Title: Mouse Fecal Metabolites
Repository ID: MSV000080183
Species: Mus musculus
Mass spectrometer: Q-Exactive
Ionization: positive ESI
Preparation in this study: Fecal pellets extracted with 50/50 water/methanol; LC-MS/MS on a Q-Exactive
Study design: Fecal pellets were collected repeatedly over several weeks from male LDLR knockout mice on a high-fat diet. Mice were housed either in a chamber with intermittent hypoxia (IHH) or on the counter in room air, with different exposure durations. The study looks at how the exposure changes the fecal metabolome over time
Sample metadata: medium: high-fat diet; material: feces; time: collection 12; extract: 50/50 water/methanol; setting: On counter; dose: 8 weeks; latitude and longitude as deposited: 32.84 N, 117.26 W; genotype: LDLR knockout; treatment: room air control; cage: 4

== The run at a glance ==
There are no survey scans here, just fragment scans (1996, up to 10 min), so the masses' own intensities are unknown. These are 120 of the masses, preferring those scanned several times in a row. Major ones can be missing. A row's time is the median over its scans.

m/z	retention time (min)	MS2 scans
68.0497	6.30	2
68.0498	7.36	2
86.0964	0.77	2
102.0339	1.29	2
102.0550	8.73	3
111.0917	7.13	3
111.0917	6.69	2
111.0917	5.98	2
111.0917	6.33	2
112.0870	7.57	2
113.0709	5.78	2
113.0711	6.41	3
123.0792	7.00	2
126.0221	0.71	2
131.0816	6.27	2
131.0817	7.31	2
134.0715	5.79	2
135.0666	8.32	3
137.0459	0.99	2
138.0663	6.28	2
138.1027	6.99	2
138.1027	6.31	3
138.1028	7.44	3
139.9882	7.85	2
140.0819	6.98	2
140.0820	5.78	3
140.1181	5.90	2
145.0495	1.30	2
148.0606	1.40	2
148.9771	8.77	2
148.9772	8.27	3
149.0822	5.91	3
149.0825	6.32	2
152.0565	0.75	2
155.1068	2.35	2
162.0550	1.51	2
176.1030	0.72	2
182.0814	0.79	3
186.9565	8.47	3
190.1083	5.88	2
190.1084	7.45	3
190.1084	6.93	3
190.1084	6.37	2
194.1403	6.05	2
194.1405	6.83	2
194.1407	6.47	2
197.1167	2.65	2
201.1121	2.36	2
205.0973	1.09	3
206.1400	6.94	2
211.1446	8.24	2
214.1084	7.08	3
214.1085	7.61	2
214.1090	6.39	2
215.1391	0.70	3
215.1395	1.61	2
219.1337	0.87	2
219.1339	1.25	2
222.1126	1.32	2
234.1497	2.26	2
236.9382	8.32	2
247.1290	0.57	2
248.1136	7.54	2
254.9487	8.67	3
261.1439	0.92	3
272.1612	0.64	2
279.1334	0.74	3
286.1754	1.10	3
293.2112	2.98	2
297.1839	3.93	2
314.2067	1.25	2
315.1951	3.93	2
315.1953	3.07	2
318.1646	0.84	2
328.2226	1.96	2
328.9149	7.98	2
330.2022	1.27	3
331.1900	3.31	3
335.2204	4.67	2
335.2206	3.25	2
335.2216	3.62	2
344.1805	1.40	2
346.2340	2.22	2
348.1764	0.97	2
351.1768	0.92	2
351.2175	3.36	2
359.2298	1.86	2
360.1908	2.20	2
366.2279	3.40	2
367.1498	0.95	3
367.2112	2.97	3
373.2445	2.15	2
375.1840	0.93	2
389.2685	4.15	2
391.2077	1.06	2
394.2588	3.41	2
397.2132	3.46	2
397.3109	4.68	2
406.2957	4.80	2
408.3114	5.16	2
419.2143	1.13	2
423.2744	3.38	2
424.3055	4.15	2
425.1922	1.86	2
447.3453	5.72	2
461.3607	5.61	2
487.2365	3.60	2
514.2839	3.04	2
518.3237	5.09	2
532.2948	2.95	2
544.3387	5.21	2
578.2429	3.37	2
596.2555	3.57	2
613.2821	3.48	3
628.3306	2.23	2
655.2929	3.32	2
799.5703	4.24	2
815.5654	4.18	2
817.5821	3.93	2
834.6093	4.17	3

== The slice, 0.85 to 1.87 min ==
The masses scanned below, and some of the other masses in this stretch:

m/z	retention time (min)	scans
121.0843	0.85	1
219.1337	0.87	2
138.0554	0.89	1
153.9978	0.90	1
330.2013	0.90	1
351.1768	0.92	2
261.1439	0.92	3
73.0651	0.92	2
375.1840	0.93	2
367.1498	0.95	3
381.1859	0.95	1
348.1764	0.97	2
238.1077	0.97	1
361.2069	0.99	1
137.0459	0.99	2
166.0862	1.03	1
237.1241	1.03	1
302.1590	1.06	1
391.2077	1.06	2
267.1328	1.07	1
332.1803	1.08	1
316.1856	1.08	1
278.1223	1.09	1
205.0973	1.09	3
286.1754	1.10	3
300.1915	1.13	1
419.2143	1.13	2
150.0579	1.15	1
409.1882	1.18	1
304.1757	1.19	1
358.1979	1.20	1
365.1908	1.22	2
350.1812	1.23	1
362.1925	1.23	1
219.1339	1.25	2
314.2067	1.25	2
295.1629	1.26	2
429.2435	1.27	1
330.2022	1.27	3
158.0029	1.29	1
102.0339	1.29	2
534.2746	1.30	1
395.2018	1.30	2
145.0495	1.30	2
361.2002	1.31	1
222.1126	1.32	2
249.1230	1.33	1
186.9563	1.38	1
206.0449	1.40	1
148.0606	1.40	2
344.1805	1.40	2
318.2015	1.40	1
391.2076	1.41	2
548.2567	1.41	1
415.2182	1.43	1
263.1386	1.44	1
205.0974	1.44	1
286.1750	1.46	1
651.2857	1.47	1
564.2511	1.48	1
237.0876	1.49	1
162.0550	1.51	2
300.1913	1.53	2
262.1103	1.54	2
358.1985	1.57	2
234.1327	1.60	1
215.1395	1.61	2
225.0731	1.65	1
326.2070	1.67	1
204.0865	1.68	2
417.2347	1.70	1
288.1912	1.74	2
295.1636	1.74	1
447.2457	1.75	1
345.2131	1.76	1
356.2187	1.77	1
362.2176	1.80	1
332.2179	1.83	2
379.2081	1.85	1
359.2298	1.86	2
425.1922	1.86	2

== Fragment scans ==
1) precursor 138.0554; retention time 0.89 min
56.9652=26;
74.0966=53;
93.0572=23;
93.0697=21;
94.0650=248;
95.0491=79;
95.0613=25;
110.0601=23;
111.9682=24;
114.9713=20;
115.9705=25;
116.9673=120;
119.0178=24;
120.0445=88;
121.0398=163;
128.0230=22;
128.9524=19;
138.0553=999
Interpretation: The ion is C7H8NO2+.
Peaks:
- m/z 94.0650 C6H8N+ (CO2 lost)
- m/z 95.0491 C6H7O+ (HNCO lost)
- m/z 110.0601 C6H8NO+ (CO lost)
- m/z 120.0445 C7H6NO+ (H2O lost)
- m/z 138.0553 C7H8NO2+ (precursor)

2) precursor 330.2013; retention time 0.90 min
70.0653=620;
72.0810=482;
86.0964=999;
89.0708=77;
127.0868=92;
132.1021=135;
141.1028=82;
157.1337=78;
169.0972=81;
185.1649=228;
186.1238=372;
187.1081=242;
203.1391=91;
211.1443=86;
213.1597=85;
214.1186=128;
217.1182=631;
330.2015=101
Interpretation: Ion C15H28N3O5+, likely [M+H]+ of C15H27N3O5; structure open.
Peaks:
- m/z 70.0653 C4H8N+
- m/z 72.0810 C4H10N+
- m/z 86.0964 C5H12N+
- m/z 89.0708 C3H9N2O+
- m/z 127.0868 C6H11N2O+
- m/z 132.1021 C6H14NO2+
- m/z 141.1028 C7H13N2O+
- m/z 157.1337 C8H17N2O+
- m/z 169.0972 C8H13N2O2+
- m/z 185.1649 C10H21N2O+
- m/z 186.1238 C8H16N3O2+
- m/z 187.1081 C8H15N2O3+
- m/z 203.1391 C9H19N2O3+
- m/z 211.1443 C11H19N2O2+
- m/z 213.1597 C11H21N2O2+
- m/z 214.1186 C9H16N3O3+
- m/z 217.1182 C9H17N2O4+
- m/z 330.2015 C15H28N3O5+ (precursor)
Structure candidates for C15H27N3O5 [M+H]+, most likely first:
- Ile-Pro-Thr, CCC(C)C(N)C(=O)N1CCCC1C(=O)NC(C(=O)O)C(C)O (10%)
- Leu-Pro-Thr, CC(C)CC(N)C(=O)N1CCCC1C(=O)NC(C(=O)O)C(C)O (6%)
- not listed (84%)

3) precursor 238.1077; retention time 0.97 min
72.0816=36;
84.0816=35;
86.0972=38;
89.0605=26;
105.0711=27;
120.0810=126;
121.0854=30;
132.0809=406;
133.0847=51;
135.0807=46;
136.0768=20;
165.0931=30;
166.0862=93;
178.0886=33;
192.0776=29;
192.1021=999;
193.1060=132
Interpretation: Ion C12H16NO4+, likely [M+H]+ of C12H15NO4; structure open. Class: Carboxylic acids and derivatives.
Peaks:
- m/z 120.0810 C8H10N+
- m/z 132.0809 C9H10N+
- m/z 135.0807 C9H11O+
- m/z 166.0862 C9H12NO2+ (C3H4O2 lost)
- m/z 192.1021 C11H14NO2+ (CH2O2 lost)
Structure candidates for C12H15NO4 [M+H]+, most likely first:
- 2-[(2-methoxyacetyl)amino]-3-phenylpropanoic acid, COCC(=O)NC(Cc1ccccc1)C(=O)O (10%)
- 2-(2-carboxyethylamino)-3-phenylpropanoic acid, O=C(O)CCNC(Cc1ccccc1)C(=O)O (in silico) (5%)
- not listed (85%)

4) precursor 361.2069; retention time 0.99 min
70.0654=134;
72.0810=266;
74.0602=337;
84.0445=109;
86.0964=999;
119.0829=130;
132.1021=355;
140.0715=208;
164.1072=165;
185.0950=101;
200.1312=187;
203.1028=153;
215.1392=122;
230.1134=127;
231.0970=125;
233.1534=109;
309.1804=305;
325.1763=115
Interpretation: Ion C15H29N4O6+, likely [M+H]+ of C15H28N4O6; structure open.
Peaks:
- m/z 70.0654 C4H8N+
- m/z 72.0810 C4H10N+
- m/z 74.0602 C3H8NO+
- m/z 84.0445 C4H6NO+
- m/z 86.0964 C5H12N+
- m/z 132.1021 C6H14NO2+
- m/z 140.0715 C7H10NO2+
- m/z 164.1072 C10H14NO+
- m/z 200.1312 C13H16N2+•
- m/z 203.1028 C8H15N2O4+
- m/z 215.1392 C10H19N2O3+
- m/z 230.1134 C9H16N3O4+
- m/z 231.0970 C9H15N2O5+
- m/z 233.1534 C13H19N3O+•

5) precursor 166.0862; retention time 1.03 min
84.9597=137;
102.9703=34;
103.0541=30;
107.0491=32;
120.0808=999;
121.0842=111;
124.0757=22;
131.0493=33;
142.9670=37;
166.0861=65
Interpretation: The ion is C9H12NO2+. Class: Carboxylic acids and derivatives. May be an in-source fragment.
Peaks:
- m/z 120.0808 C8H10N+ (CH2O2 lost)
- m/z 166.0861 C9H12NO2+ (precursor)

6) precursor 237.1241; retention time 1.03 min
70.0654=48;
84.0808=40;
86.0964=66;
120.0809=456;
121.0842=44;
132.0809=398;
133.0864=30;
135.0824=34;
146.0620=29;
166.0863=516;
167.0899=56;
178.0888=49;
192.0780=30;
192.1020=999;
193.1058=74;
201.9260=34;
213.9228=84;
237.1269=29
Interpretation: Ion C12H17N2O3+, likely [M+H]+ of C12H16N2O3; structure open. Class: Carboxylic acids and derivatives.
Peaks:
- m/z 70.0654 C4H8N+
- m/z 84.0808 C5H10N+
- m/z 86.0964 C5H12N+
- m/z 120.0809 C8H10N+
- m/z 132.0809 C9H10N+
- m/z 166.0863 C9H12NO2+ (C3H5NO lost)
- m/z 192.1020 C11H14NO2+ (CH3NO lost)

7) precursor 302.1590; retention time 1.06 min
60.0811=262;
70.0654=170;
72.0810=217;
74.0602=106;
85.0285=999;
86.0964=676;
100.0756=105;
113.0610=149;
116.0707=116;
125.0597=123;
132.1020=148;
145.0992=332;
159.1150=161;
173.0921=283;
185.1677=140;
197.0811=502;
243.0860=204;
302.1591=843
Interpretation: Lipid: CAR 7:2;O2 (C14H23NO6, [M+H]+). The places of the oxygens and of any double bond are not determined.
Peaks:
- m/z 60.0811 C3H10N+
- m/z 70.0654 C4H8N+
- m/z 72.0810 C4H10N+
- m/z 74.0602 C3H8NO+
- m/z 85.0285 C4H5O2+
- m/z 86.0964 C5H12N+
- m/z 100.0756 C5H10NO+
- m/z 116.0707 C5H10NO2+
- m/z 125.0597 C7H9O2+
- m/z 132.1020 C6H14NO2+
- m/z 197.0811 C10H13O4+
- m/z 243.0860 C11H15O6+ (C3H9N lost)
- m/z 302.1591 C14H24NO6+ (precursor)

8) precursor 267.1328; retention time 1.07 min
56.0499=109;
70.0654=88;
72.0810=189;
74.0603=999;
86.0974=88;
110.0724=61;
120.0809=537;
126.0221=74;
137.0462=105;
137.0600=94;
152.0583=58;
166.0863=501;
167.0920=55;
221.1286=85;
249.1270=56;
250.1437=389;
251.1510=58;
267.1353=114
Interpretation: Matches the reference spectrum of H-Thr-Phe-OH. Formula C13H18N2O4, ion [M+H]+, structure c1cccc(CC(NC(=O)C(N)C(C)O)C(=O)O)c1. Belongs to Organic acids and derivatives / Carboxylic acids and derivatives.
Peaks:
- m/z 56.0499 C3H6N+
- m/z 70.0654 C4H8N+
- m/z 72.0810 C4H10N+
- m/z 74.0603 C3H8NO+
- m/z 86.0974 C5H12N+
- m/z 120.0809 C8H10N+ phenylalanine immonium
- m/z 137.0600 C8H9O2+
- m/z 166.0863 C9H12NO2+ (piece *NC(Cc1ccccc1)C(=O)O)
- m/z 221.1286 C12H17N2O2+ (CH2O2 lost)
- m/z 267.1353 C13H19N2O4+ (precursor)

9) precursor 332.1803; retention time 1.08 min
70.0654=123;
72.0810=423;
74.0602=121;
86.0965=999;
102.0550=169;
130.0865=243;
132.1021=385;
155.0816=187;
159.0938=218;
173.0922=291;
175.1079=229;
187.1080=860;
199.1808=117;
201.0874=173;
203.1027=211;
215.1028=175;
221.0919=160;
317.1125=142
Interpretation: Ion C14H26N3O6+, likely [M+H]+ of C14H25N3O6; structure open.
Peaks:
- m/z 70.0654 C4H8N+
- m/z 72.0810 C4H10N+
- m/z 74.0602 C3H8NO+
- m/z 86.0965 C5H12N+
- m/z 102.0550 C4H8NO2+
- m/z 130.0865 C6H12NO2+
- m/z 132.1021 C6H14NO2+
- m/z 155.0816 C7H11N2O2+
- m/z 173.0922 C7H13N2O3+
- m/z 175.1079 C7H15N2O3+
- m/z 187.1080 C8H15N2O3+
- m/z 199.1808 C11H23N2O+
- m/z 201.0874 C8H13N2O4+
- m/z 203.1027 C8H15N2O4+
- m/z 215.1028 C9H15N2O4+
- m/z 221.0919 C11H13N2O3+

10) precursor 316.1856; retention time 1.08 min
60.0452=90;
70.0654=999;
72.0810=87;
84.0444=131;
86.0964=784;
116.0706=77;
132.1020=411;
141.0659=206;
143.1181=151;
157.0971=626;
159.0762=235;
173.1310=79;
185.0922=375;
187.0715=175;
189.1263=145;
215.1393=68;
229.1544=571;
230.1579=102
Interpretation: Ion C14H26N3O5+, likely [M+H]+ of C14H25N3O5; structure open. Class: Carboxylic acids and derivatives.
Peaks:
- m/z 60.0452 C2H6NO+
- m/z 70.0654 C4H8N+
- m/z 72.0810 C4H10N+
- m/z 84.0444 C4H6NO+
- m/z 86.0964 C5H12N+
- m/z 116.0706 C5H10NO2+
- m/z 132.1020 C6H14NO2+
- m/z 141.0659 C6H9N2O2+
- m/z 143.1181 C7H15N2O+
- m/z 157.0971 C7H13N2O2+
- m/z 159.0762 C6H11N2O3+
- m/z 185.0922 C8H13N2O3+
- m/z 187.0715 C7H11N2O4+
- m/z 215.1393 C10H19N2O3+
- m/z 229.1544 C11H21N2O3+ (C3H5NO2 lost)
Structure candidates for C14H25N3O5 [M+H]+, most likely first:
- Ser-Pro-Leu, CC(C)CC(NC(=O)C1CCCN1C(=O)C(N)CO)C(=O)O (12%)
- Ser-Pro-Ile, CCC(C)C(NC(=O)C1CCCN1C(=O)C(N)CO)C(=O)O (6%)
- not listed (82%)

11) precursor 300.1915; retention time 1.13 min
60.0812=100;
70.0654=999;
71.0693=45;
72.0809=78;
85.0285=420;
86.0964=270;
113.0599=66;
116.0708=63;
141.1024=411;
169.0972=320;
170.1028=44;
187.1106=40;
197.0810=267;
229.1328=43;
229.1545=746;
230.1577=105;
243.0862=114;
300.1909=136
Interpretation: Level 3: related to the [M+H]+ ion of diprotin A, CCC(C)C(N)C(=O)N1CCCC1C(=O)NC(C(=O)O)C(C)CC, with -C3H6 (-42.0470 Da). So [M+H]+ of C14H25N3O4. The scaffold is a hypothesis.
Peaks:
- m/z 70.0654 C4H8N+
- m/z 72.0809 C4H10N+
- m/z 86.0964 C5H12N+
- m/z 116.0708 C5H10NO2+
- m/z 141.1024 C7H13N2O+
- m/z 169.0972 C8H13N2O2+
- m/z 229.1545 C11H21N2O3+ (C3H5NO lost)
- m/z 300.1909 C14H26N3O4+ (precursor)

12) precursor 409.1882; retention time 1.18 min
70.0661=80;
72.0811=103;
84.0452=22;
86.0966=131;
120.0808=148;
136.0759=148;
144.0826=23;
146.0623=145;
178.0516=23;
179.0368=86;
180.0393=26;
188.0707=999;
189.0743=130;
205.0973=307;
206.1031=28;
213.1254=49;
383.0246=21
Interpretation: The ion is C22H25N4O4+. Class: Indoles and derivatives.
Peaks:
- m/z 70.0661 C4H8N+
- m/z 72.0811 C4H10N+
- m/z 86.0966 C5H12N+
- m/z 120.0808 C8H10N+
- m/z 136.0759 C8H10NO+
- m/z 188.0707 C11H10NO2+
- m/z 205.0973 C11H13N2O2+

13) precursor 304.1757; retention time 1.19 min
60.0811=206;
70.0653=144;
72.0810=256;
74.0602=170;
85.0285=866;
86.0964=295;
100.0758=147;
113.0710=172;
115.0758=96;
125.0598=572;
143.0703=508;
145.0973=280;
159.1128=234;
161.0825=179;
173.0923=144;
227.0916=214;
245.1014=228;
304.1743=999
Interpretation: [M+H]+ of CAR 7:1;O2, C14H25NO6 (rule-based lipid annotation). The places of the oxygens and of any double bond are not determined.
Peaks:
- m/z 60.0811 C3H10N+
- m/z 70.0653 C4H8N+
- m/z 72.0810 C4H10N+
- m/z 74.0602 C3H8NO+
- m/z 85.0285 C4H5O2+
- m/z 86.0964 C5H12N+
- m/z 100.0758 C5H10NO+
- m/z 115.0758 C6H11O2+
- m/z 125.0598 C7H9O2+
- m/z 143.0703 C7H11O3+
- m/z 227.0916 C11H15O5+
- m/z 245.1014 C11H17O6+ (C3H9N lost)
- m/z 304.1743 C14H26NO6+ (precursor)

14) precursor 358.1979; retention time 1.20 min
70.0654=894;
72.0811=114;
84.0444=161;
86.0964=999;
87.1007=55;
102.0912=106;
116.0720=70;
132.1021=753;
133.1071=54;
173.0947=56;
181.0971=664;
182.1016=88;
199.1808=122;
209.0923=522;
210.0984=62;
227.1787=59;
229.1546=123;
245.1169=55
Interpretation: Ion C16H28N3O6+, likely [M+H]+ of C16H27N3O6; structure open. Class: Carboxylic acids and derivatives.
Peaks:
- m/z 70.0654 C4H8N+
- m/z 72.0811 C4H10N+
- m/z 84.0444 C4H6NO+
- m/z 86.0964 C5H12N+
- m/z 102.0912 C5H12NO+
- m/z 132.1021 C6H14NO2+
- m/z 181.0971 C9H13N2O2+
- m/z 199.1808 C11H23N2O+
- m/z 209.0923 C10H13N2O3+
- m/z 229.1546 C11H21N2O3+
- m/z 245.1169 C15H17O3+
Structure candidates for C16H27N3O6 [M+H]+, most likely first:
- Pro-Glu-Ile, CCC(C)C(NC(=O)C(CCC(=O)O)NC(=O)C1CCCN1)C(=O)O (12%)
- Glu-Ile-Pro, CCC(C)C(NC(=O)C(N)CCC(=O)O)C(=O)N1CCCC1C(=O)O (3%)
- not listed (85%)

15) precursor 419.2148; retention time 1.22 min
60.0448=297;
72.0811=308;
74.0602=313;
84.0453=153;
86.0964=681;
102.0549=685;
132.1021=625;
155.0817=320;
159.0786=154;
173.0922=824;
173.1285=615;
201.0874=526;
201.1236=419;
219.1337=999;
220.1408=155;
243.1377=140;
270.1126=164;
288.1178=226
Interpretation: Ion C17H31N4O8+, likely [M+H]+ of C17H30N4O8; structure open. Class: Polypeptides.
Peaks:
- m/z 60.0448 C2H6NO+
- m/z 72.0811 C4H10N+
- m/z 74.0602 C3H8NO+
- m/z 84.0453 C4H6NO+
- m/z 86.0964 C5H12N+
- m/z 102.0549 C4H8NO2+
- m/z 132.1021 C6H14NO2+
- m/z 155.0817 C7H11N2O2+
- m/z 159.0786 C9H9N3+•
- m/z 173.0922 C7H13N2O3+
- m/z 173.1285 C8H17N2O2+
- m/z 201.0874 C8H13N2O4+
- m/z 201.1236 C9H17N2O3+
- m/z 219.1337 C9H19N2O4+
- m/z 270.1126 C16H16NO3+
- m/z 288.1178 C11H18N3O6+

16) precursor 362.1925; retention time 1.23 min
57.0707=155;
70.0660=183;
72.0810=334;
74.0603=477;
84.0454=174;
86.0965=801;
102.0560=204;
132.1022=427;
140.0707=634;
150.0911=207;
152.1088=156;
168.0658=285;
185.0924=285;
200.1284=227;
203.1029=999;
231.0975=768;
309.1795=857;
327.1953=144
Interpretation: Ion C15H28N3O7+, likely [M+H]+ of C15H27N3O7; structure open.
Peaks:
- m/z 57.0707 C4H9+
- m/z 70.0660 C4H8N+
- m/z 72.0810 C4H10N+
- m/z 74.0603 C3H8NO+
- m/z 84.0454 C4H6NO+
- m/z 86.0965 C5H12N+
- m/z 102.0560 C4H8NO2+
- m/z 132.1022 C6H14NO2+
- m/z 140.0707 C7H10NO2+
- m/z 150.0911 C9H12NO+
- m/z 168.0658 C8H10NO3+
- m/z 185.0924 C8H13N2O3+
- m/z 200.1284 C10H18NO3+
- m/z 203.1029 C8H15N2O4+
- m/z 231.0975 C9H15N2O5+
Structure candidates for C15H27N3O7 [M+H]+, most likely first:
- Thr-Glu-Leu, CC(C)CC(NC(=O)C(CCC(=O)O)NC(=O)C(N)C(C)O)C(=O)O (6%)
- Thr-Glu-Ile, CCC(C)C(NC(=O)C(CCC(=O)O)NC(=O)C(N)C(C)O)C(=O)O (5%)
- not listed (89%)

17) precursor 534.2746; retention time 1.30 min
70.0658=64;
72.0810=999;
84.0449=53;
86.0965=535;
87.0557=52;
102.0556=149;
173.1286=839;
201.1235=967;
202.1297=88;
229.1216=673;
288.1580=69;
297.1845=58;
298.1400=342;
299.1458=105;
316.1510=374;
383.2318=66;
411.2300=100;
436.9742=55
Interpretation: Ion C22H40N5O10+, likely [M+H]+ of C22H39N5O10; structure open.
Peaks:
- m/z 70.0658 C4H8N+
- m/z 72.0810 C4H10N+
- m/z 84.0449 C4H6NO+
- m/z 86.0965 C5H12N+
- m/z 87.0557 C3H7N2O+
- m/z 102.0556 C4H8NO2+
- m/z 173.1286 C8H17N2O2+
- m/z 201.1235 C9H17N2O3+
- m/z 229.1216 C15H17O2+
- m/z 298.1400 C13H20N3O5+
- m/z 316.1510 C13H22N3O6+
Structure candidates for C22H39N5O10 [M+H]+, most likely first:
- CC(C)CC(NC(=O)C(CO)NC(=O)C(CCC(=O)O)NC(=O)C(N)C(C)C)C(=O)NC(CO)C(=O)O (in silico) (6%)
- CCC(C)C(NC(=O)C(CO)NC(=O)C(CCC(=O)O)NC(=O)C(N)C(C)C)C(=O)NC(CO)C(=O)O (in silico) (4%)
- not listed (90%)

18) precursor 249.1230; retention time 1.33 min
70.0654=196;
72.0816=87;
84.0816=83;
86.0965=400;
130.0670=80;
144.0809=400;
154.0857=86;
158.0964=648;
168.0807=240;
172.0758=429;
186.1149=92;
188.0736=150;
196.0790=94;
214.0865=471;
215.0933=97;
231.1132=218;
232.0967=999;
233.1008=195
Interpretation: The ion is C13H17N2O3+.
Peaks:
- m/z 70.0654 C4H8N+
- m/z 72.0816 C4H10N+
- m/z 84.0816 C5H10N+
- m/z 86.0965 C5H12N+
- m/z 144.0809 C10H10N+
- m/z 154.0857 C8H12NO2+ (C5H5NO lost)
- m/z 158.0964 C11H12N+ (C2H5NO3 lost)
- m/z 168.0807 C12H10N+
- m/z 172.0758 C11H10NO+ (C2H7NO2 lost)
- m/z 214.0865 C13H12NO2+ (H2O + NH3 lost)
- m/z 231.1132 C13H15N2O2+ (H2O lost)
- m/z 232.0967 C13H14NO3+ (NH3 lost)
Structure candidates for C13H16N2O3 [M+H]+, most likely first:
- 2-amino-3-[2-(2-hydroxyethyl)-1H-indol-3-yl]propanoic acid, NC(Cc1c(CCO)[nH]c2ccccc12)C(=O)O (20%)
- not listed (80%)

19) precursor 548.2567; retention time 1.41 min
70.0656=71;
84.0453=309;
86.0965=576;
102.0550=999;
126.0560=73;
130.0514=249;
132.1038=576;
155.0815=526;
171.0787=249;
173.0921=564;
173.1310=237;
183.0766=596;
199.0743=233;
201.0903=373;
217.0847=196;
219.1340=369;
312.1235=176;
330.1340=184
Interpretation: Ion C22H38N5O11+, likely [M+H]+ of C22H37N5O11; structure open. Class: Polypeptides.
Peaks:
- m/z 70.0656 C4H8N+
- m/z 84.0453 C4H6NO+
- m/z 86.0965 C5H12N+
- m/z 102.0550 C4H8NO2+
- m/z 126.0560 C6H8NO2+
- m/z 155.0815 C7H11N2O2+
- m/z 171.0787 C10H9N3+•
- m/z 173.0921 C7H13N2O3+
- m/z 183.0766 C8H11N2O3+
- m/z 201.0903 C13H13O2+
- m/z 219.1340 C9H19N2O4+
Structure candidates for C22H37N5O11 [M+H]+, most likely first:
- CC(C)CC(NC(=O)C(CO)NC(=O)C(CCC(=O)O)NC(=O)C(C)NC(=O)C(N)CCC(=O)O)C(=O)O (in silico) (15%)
- not listed (85%)

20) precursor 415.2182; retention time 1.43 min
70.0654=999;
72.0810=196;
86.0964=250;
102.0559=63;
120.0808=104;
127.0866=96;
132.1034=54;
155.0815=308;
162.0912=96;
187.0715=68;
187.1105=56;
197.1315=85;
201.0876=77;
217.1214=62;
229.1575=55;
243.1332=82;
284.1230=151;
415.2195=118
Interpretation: Ion C18H31N4O7+, likely [M+H]+ of C18H30N4O7; structure open. Class: Polypeptides.
Peaks:
- m/z 70.0654 C4H8N+
- m/z 72.0810 C4H10N+
- m/z 86.0964 C5H12N+
- m/z 102.0559 C4H8NO2+
- m/z 120.0808 C8H10N+
- m/z 127.0866 C6H11N2O+
- m/z 155.0815 C7H11N2O2+
- m/z 162.0912 C10H12NO+
- m/z 187.0715 C7H11N2O4+
- m/z 197.1315 C15H17+
- m/z 201.0876 C8H13N2O4+
- m/z 217.1214 C14H17O2+
- m/z 243.1332 C11H19N2O4+
- m/z 284.1230 C12H18N3O5+
- m/z 415.2195 C18H31N4O7+ (precursor)
Structure candidates for C18H30N4O7 [M+H]+, most likely first:
- CCC(C)C(NC(=O)C(CCC(=O)O)NC(=O)CNC(=O)C1CCCN1)C(=O)O (in silico) (10%)
- CC(C)CC(NC(=O)C(CCC(=O)O)NC(=O)CNC(=O)C1CCCN1)C(=O)O (in silico) (9%)
- not listed (81%)

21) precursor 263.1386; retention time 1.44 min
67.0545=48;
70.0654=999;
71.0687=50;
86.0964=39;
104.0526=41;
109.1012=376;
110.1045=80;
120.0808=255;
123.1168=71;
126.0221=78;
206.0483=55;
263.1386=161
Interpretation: Ion C14H19N2O3+, likely [M+H]+ of C14H18N2O3; structure open. Class: Carboxylic acids and derivatives.
Peaks:
- m/z 67.0545 C5H7+
- m/z 70.0654 C4H8N+
- m/z 109.1012 C8H13+
- m/z 120.0808 C8H10N+
- m/z 123.1168 C9H15+
- m/z 263.1386 C14H19N2O3+ (precursor)

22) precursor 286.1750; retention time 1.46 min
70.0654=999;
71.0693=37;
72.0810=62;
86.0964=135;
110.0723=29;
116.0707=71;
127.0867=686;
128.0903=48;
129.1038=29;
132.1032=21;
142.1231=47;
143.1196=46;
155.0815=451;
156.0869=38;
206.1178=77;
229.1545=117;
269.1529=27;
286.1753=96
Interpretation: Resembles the [M+H]+ spectrum of diprotin A (CCC(C)C(N)C(=O)N1CCCC1C(=O)NC(C(=O)O)C(C)CC, m/z 342.2387); the precursor differs by -C4H8. So [M+H]+ of C13H23N3O4. The formula is firmer than the structure.
Peaks:
- m/z 70.0654 C4H8N+
- m/z 72.0810 C4H10N+
- m/z 86.0964 C5H12N+
- m/z 116.0707 C5H10NO2+
- m/z 127.0867 C6H11N2O+
- m/z 155.0815 C7H11N2O2+
- m/z 229.1545 C11H21N2O3+ (C2H3NO lost)
- m/z 286.1753 C13H24N3O4+ (precursor)

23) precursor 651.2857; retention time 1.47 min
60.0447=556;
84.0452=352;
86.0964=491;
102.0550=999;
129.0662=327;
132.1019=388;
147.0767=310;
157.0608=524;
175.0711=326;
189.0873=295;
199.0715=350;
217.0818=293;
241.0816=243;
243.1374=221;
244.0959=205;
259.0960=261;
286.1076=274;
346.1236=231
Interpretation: Ion C25H43N6O14+, likely [M+H]+ of C25H42N6O14; structure open.
Peaks:
- m/z 60.0447 C2H6NO+
- m/z 84.0452 C4H6NO+
- m/z 86.0964 C5H12N+
- m/z 102.0550 C4H8NO2+
- m/z 129.0662 C5H9N2O2+
- m/z 132.1019 C6H14NO2+
- m/z 147.0767 C5H11N2O3+
- m/z 157.0608 C6H9N2O3+
- m/z 175.0711 C6H11N2O4+
- m/z 217.0818 C8H13N2O5+
- m/z 241.0816 C10H13N2O5+
- m/z 243.1374 C16H19O2+
- m/z 244.0959 C14H14NO3+
- m/z 259.0960 C15H15O4+

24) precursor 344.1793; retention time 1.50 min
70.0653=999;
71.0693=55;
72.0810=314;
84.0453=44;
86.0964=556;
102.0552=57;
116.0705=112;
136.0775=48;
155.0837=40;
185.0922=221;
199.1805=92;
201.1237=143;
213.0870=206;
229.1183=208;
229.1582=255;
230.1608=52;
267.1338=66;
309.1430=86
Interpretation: Ion C15H26N3O6+, likely [M+H]+ of C15H25N3O6; structure open.
Peaks:
- m/z 70.0653 C4H8N+
- m/z 72.0810 C4H10N+
- m/z 84.0453 C4H6NO+
- m/z 86.0964 C5H12N+
- m/z 102.0552 C4H8NO2+
- m/z 116.0705 C5H10NO2+
- m/z 185.0922 C8H13N2O3+
- m/z 199.1805 C11H23N2O+
- m/z 201.1237 C9H17N2O3+
- m/z 213.0870 C9H13N2O4+
- m/z 229.1183 C10H17N2O4+
- m/z 229.1582 C14H19N3+•
- m/z 267.1338 C13H19N2O4+ (C2H7NO2 lost)
- m/z 309.1430 C15H21N2O5+ (H2O + NH3 lost)

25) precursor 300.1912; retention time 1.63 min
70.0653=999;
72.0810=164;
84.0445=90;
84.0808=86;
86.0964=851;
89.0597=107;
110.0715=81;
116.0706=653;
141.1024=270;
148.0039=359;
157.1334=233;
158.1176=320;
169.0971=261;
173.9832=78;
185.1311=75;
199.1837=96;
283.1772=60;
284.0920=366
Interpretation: Ion C14H26N3O4+, likely [M+H]+ of C14H25N3O4; structure open.
Peaks:
- m/z 70.0653 C4H8N+
- m/z 72.0810 C4H10N+
- m/z 84.0445 C4H6NO+
- m/z 84.0808 C5H10N+
- m/z 86.0964 C5H12N+
- m/z 110.0715 C5H8N3+
- m/z 116.0706 C5H10NO2+
- m/z 141.1024 C7H13N2O+
- m/z 157.1334 C8H17N2O+
- m/z 158.1176 C8H16NO2+
- m/z 169.0971 C8H13N2O2+
Structure candidates for C14H25N3O4 [M+H]+, most likely first:
- Ala-Ile-Pro, CCC(C)C(NC(=O)C(C)N)C(=O)N1CCCC1C(=O)O (11%)
- not listed (89%)

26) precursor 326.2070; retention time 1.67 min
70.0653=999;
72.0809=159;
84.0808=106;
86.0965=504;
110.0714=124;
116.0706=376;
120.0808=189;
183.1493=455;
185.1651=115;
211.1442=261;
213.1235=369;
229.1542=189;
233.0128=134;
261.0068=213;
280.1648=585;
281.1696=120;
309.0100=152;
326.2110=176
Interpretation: Ion C16H28N3O4+, likely [M+H]+ of C16H27N3O4; structure open.
Peaks:
- m/z 70.0653 C4H8N+
- m/z 72.0809 C4H10N+
- m/z 84.0808 C5H10N+
- m/z 86.0965 C5H12N+
- m/z 110.0714 C5H8N3+
- m/z 116.0706 C5H10NO2+
- m/z 120.0808 C8H10N+
- m/z 183.1493 C10H19N2O+
- m/z 185.1651 C10H21N2O+
- m/z 211.1442 C11H19N2O2+
- m/z 213.1235 C10H17N2O3+
- m/z 229.1542 C11H21N2O3+ (C5H7NO lost)
- m/z 280.1648 C14H22N3O3+ (C2H6O lost)
- m/z 326.2110 C16H28N3O4+ (precursor)
Structure candidates for C16H27N3O4 [M+H]+, most likely first:
- Ile-Pro-Pro, CCC(C)C(N)C(=O)N1CCCC1C(=O)N1CCCC1C(=O)O (10%)
- Leu-Pro-Pro, CC(C)CC(N)C(=O)N1CCCC1C(=O)N1CCCC1C(=O)O (5%)
- Pro-Ile-Pro, CCC(C)C(NC(=O)C1CCCN1)C(=O)N1CCCC1C(=O)O (4%)
- not listed (81%)

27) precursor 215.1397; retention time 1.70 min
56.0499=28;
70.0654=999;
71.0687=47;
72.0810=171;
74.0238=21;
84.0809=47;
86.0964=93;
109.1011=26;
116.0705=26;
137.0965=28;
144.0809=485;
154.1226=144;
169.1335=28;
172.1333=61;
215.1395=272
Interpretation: The ion is C10H19N2O3+. Class: Carboxylic acids and derivatives.
Peaks:
- m/z 70.0654 C4H8N+
- m/z 72.0810 C4H10N+
- m/z 84.0809 C5H10N+
- m/z 86.0964 C5H12N+
- m/z 144.0809 C10H10N+
- m/z 154.1226 C9H16NO+ (CH3NO2 lost)
- m/z 172.1333 C9H18NO2+ (HNCO lost)
- m/z 215.1395 C10H19N2O3+ (precursor)

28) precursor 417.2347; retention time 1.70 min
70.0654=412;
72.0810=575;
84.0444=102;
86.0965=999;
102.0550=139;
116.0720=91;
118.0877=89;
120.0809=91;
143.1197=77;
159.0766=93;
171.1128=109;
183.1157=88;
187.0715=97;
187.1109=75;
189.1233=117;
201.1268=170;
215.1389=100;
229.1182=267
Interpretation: Ion C18H33N4O7+, likely [M+H]+ of C18H32N4O7; structure open. Class: Polypeptides.
Peaks:
- m/z 70.0654 C4H8N+
- m/z 72.0810 C4H10N+
- m/z 84.0444 C4H6NO+
- m/z 86.0965 C5H12N+
- m/z 102.0550 C4H8NO2+
- m/z 120.0809 C8H10N+
- m/z 159.0766 C6H11N2O3+
- m/z 171.1128 C8H15N2O2+
- m/z 183.1157 C14H15+
- m/z 187.0715 C7H11N2O4+
- m/z 187.1109 C13H15O+
- m/z 189.1233 C8H17N2O3+
- m/z 201.1268 C14H17O+
- m/z 215.1389 C10H19N2O3+
- m/z 229.1182 C10H17N2O4+

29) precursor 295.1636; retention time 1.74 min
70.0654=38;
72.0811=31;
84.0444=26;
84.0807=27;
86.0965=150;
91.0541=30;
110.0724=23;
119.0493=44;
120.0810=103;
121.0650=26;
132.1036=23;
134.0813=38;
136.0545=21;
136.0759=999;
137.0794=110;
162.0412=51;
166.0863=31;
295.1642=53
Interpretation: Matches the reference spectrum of H-Tyr-Leu-OH. Formula C15H22N2O4, ion [M+H]+, structure CC(C)CC(NC(=O)C(N)Cc1ccc(O)cc1)C(=O)O. Stereochemistry is not determined. Belongs to Organic acids and derivatives > Carboxylic acids and derivatives.
Peaks:
- m/z 70.0654 C4H8N+
- m/z 72.0811 C4H10N+
- m/z 84.0444 C4H6NO+
- m/z 84.0807 C5H10N+
- m/z 86.0965 C5H12N+
- m/z 91.0541 C7H7+
- m/z 119.0493 C8H7O+
- m/z 120.0810 C8H10N+
- m/z 121.0650 C8H9O+
- m/z 136.0759 C8H10NO+
- m/z 166.0863 C9H12NO2+
- m/z 295.1642 C15H23N2O4+ (precursor)

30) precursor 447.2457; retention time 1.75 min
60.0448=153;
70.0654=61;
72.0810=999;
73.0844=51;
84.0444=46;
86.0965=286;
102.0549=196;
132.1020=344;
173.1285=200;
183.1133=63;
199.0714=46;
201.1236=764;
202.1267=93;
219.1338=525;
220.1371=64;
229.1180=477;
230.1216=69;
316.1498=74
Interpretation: Ion C19H35N4O8+, likely [M+H]+ of C19H34N4O8; structure open.
Peaks:
- m/z 60.0448 C2H6NO+
- m/z 70.0654 C4H8N+
- m/z 72.0810 C4H10N+
- m/z 84.0444 C4H6NO+
- m/z 86.0965 C5H12N+
- m/z 102.0549 C4H8NO2+
- m/z 132.1020 C6H14NO2+
- m/z 173.1285 C8H17N2O2+
- m/z 183.1133 C9H15N2O2+
- m/z 199.0714 C8H11N2O4+
- m/z 201.1236 C9H17N2O3+
- m/z 219.1338 C9H19N2O4+
- m/z 229.1180 C10H17N2O4+
- m/z 316.1498 C13H22N3O6+
Structure candidates for C19H34N4O8 [M+H]+, most likely first:
- CC(C)CC(NC(=O)C(CO)NC(=O)C(CCC(=O)O)NC(=O)C(N)C(C)C)C(=O)O (in silico) (19%)
- not listed (81%)

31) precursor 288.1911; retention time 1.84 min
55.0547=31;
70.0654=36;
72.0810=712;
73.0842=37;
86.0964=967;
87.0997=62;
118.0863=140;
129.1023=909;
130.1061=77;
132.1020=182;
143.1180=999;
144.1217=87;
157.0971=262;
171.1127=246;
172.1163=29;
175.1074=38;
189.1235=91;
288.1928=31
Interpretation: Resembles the [M+H]+ spectrum of Gly-Ile (CCC(C)C(NC(=O)CN)C(=O)O, m/z 189.1234); the precursor differs by +C5H9NO. That gives C13H25N3O4 ([M+H]+). The scaffold is a hypothesis.
Peaks:
- m/z 55.0547 C4H7+
- m/z 70.0654 C4H8N+
- m/z 72.0810 C4H10N+
- m/z 86.0964 C5H12N+
- m/z 118.0863 C5H12NO2+
- m/z 129.1023 C6H13N2O+
- m/z 132.1020 C6H14NO2+
- m/z 143.1180 C7H15N2O+
- m/z 171.1127 C8H15N2O2+
- m/z 189.1235 C8H17N2O3+ (C5H9NO lost)
- m/z 288.1928 C13H26N3O4+ (precursor)

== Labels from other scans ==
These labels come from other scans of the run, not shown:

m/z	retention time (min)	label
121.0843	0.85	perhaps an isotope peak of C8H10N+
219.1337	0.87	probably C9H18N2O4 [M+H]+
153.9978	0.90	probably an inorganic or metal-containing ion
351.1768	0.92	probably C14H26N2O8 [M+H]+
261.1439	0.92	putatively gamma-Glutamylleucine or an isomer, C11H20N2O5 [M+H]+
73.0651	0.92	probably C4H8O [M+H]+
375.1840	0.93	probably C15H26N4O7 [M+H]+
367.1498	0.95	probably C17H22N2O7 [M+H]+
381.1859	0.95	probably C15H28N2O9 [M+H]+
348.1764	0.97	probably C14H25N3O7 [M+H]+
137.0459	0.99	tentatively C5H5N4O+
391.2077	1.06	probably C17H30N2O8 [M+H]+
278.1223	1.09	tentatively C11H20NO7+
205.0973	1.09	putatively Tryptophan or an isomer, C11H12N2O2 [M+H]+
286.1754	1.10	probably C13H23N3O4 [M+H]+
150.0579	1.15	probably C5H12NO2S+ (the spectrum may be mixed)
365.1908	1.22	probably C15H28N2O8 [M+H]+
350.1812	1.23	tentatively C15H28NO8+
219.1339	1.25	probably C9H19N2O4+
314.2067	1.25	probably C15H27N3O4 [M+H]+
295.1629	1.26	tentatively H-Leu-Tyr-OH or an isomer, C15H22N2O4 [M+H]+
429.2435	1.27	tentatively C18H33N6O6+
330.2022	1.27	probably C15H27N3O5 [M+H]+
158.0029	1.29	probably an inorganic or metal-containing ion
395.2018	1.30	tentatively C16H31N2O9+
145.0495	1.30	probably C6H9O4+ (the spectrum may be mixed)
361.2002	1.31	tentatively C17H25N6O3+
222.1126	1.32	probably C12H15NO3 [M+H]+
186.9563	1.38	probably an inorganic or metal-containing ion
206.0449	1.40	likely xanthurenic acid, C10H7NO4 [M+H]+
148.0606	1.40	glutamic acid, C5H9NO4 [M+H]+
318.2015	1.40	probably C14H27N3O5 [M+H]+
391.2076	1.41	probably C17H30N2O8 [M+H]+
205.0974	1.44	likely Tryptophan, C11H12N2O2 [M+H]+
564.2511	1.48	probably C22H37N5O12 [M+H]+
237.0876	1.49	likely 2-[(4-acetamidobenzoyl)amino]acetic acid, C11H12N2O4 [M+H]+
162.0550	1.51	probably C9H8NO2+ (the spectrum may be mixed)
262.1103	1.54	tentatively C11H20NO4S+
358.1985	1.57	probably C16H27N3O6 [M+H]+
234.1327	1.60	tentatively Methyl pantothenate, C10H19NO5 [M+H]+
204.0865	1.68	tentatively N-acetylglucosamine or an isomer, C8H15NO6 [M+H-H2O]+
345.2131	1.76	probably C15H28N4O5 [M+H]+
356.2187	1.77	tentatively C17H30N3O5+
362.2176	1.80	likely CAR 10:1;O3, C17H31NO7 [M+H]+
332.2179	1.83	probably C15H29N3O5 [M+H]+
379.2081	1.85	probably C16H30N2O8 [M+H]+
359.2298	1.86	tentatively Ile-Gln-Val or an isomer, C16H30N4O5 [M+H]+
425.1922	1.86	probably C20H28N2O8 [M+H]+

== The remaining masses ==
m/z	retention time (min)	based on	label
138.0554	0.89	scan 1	C7H8NO2+
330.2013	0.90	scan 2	probably C15H27N3O5 [M+H]+
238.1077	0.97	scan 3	probably C12H15NO4 [M+H]+
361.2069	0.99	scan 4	probably C15H28N4O6 [M+H]+
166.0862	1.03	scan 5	C9H12NO2+
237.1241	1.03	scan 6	probably C12H16N2O3 [M+H]+
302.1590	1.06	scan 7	CAR 7:2;O2, C14H23NO6 [M+H]+
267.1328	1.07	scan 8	putatively H-Thr-Phe-OH, C13H18N2O4 [M+H]+
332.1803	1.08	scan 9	probably C14H25N3O6 [M+H]+
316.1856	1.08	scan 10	probably C14H25N3O5 [M+H]+
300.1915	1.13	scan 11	probably C14H25N3O4 [M+H]+
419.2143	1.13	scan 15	probably C17H30N4O8 [M+H]+
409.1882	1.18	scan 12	C22H25N4O4+
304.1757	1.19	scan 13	CAR 7:1;O2, C14H25NO6 [M+H]+
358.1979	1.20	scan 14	probably C16H27N3O6 [M+H]+
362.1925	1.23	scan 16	probably C15H27N3O7 [M+H]+
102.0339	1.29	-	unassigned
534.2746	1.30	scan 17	probably C22H39N5O10 [M+H]+
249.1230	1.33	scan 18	C13H17N2O3+
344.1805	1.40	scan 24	probably C15H25N3O6 [M+H]+
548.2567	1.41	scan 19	probably C22H37N5O11 [M+H]+
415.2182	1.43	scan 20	probably C18H30N4O7 [M+H]+
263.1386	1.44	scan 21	probably C14H18N2O3 [M+H]+
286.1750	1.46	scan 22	probably C13H23N3O4 [M+H]+
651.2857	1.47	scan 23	probably C25H42N6O14 [M+H]+
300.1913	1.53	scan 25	probably C14H25N3O4 [M+H]+
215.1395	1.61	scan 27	C10H19N2O3+
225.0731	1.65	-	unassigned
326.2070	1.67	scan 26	probably C16H27N3O4 [M+H]+
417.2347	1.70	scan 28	probably C18H32N4O7 [M+H]+
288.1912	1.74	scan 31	probably C13H25N3O4 [M+H]+
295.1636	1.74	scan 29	putatively H-Tyr-Leu-OH or an isomer, C15H22N2O4 [M+H]+
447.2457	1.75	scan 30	probably C19H34N4O8 [M+H]+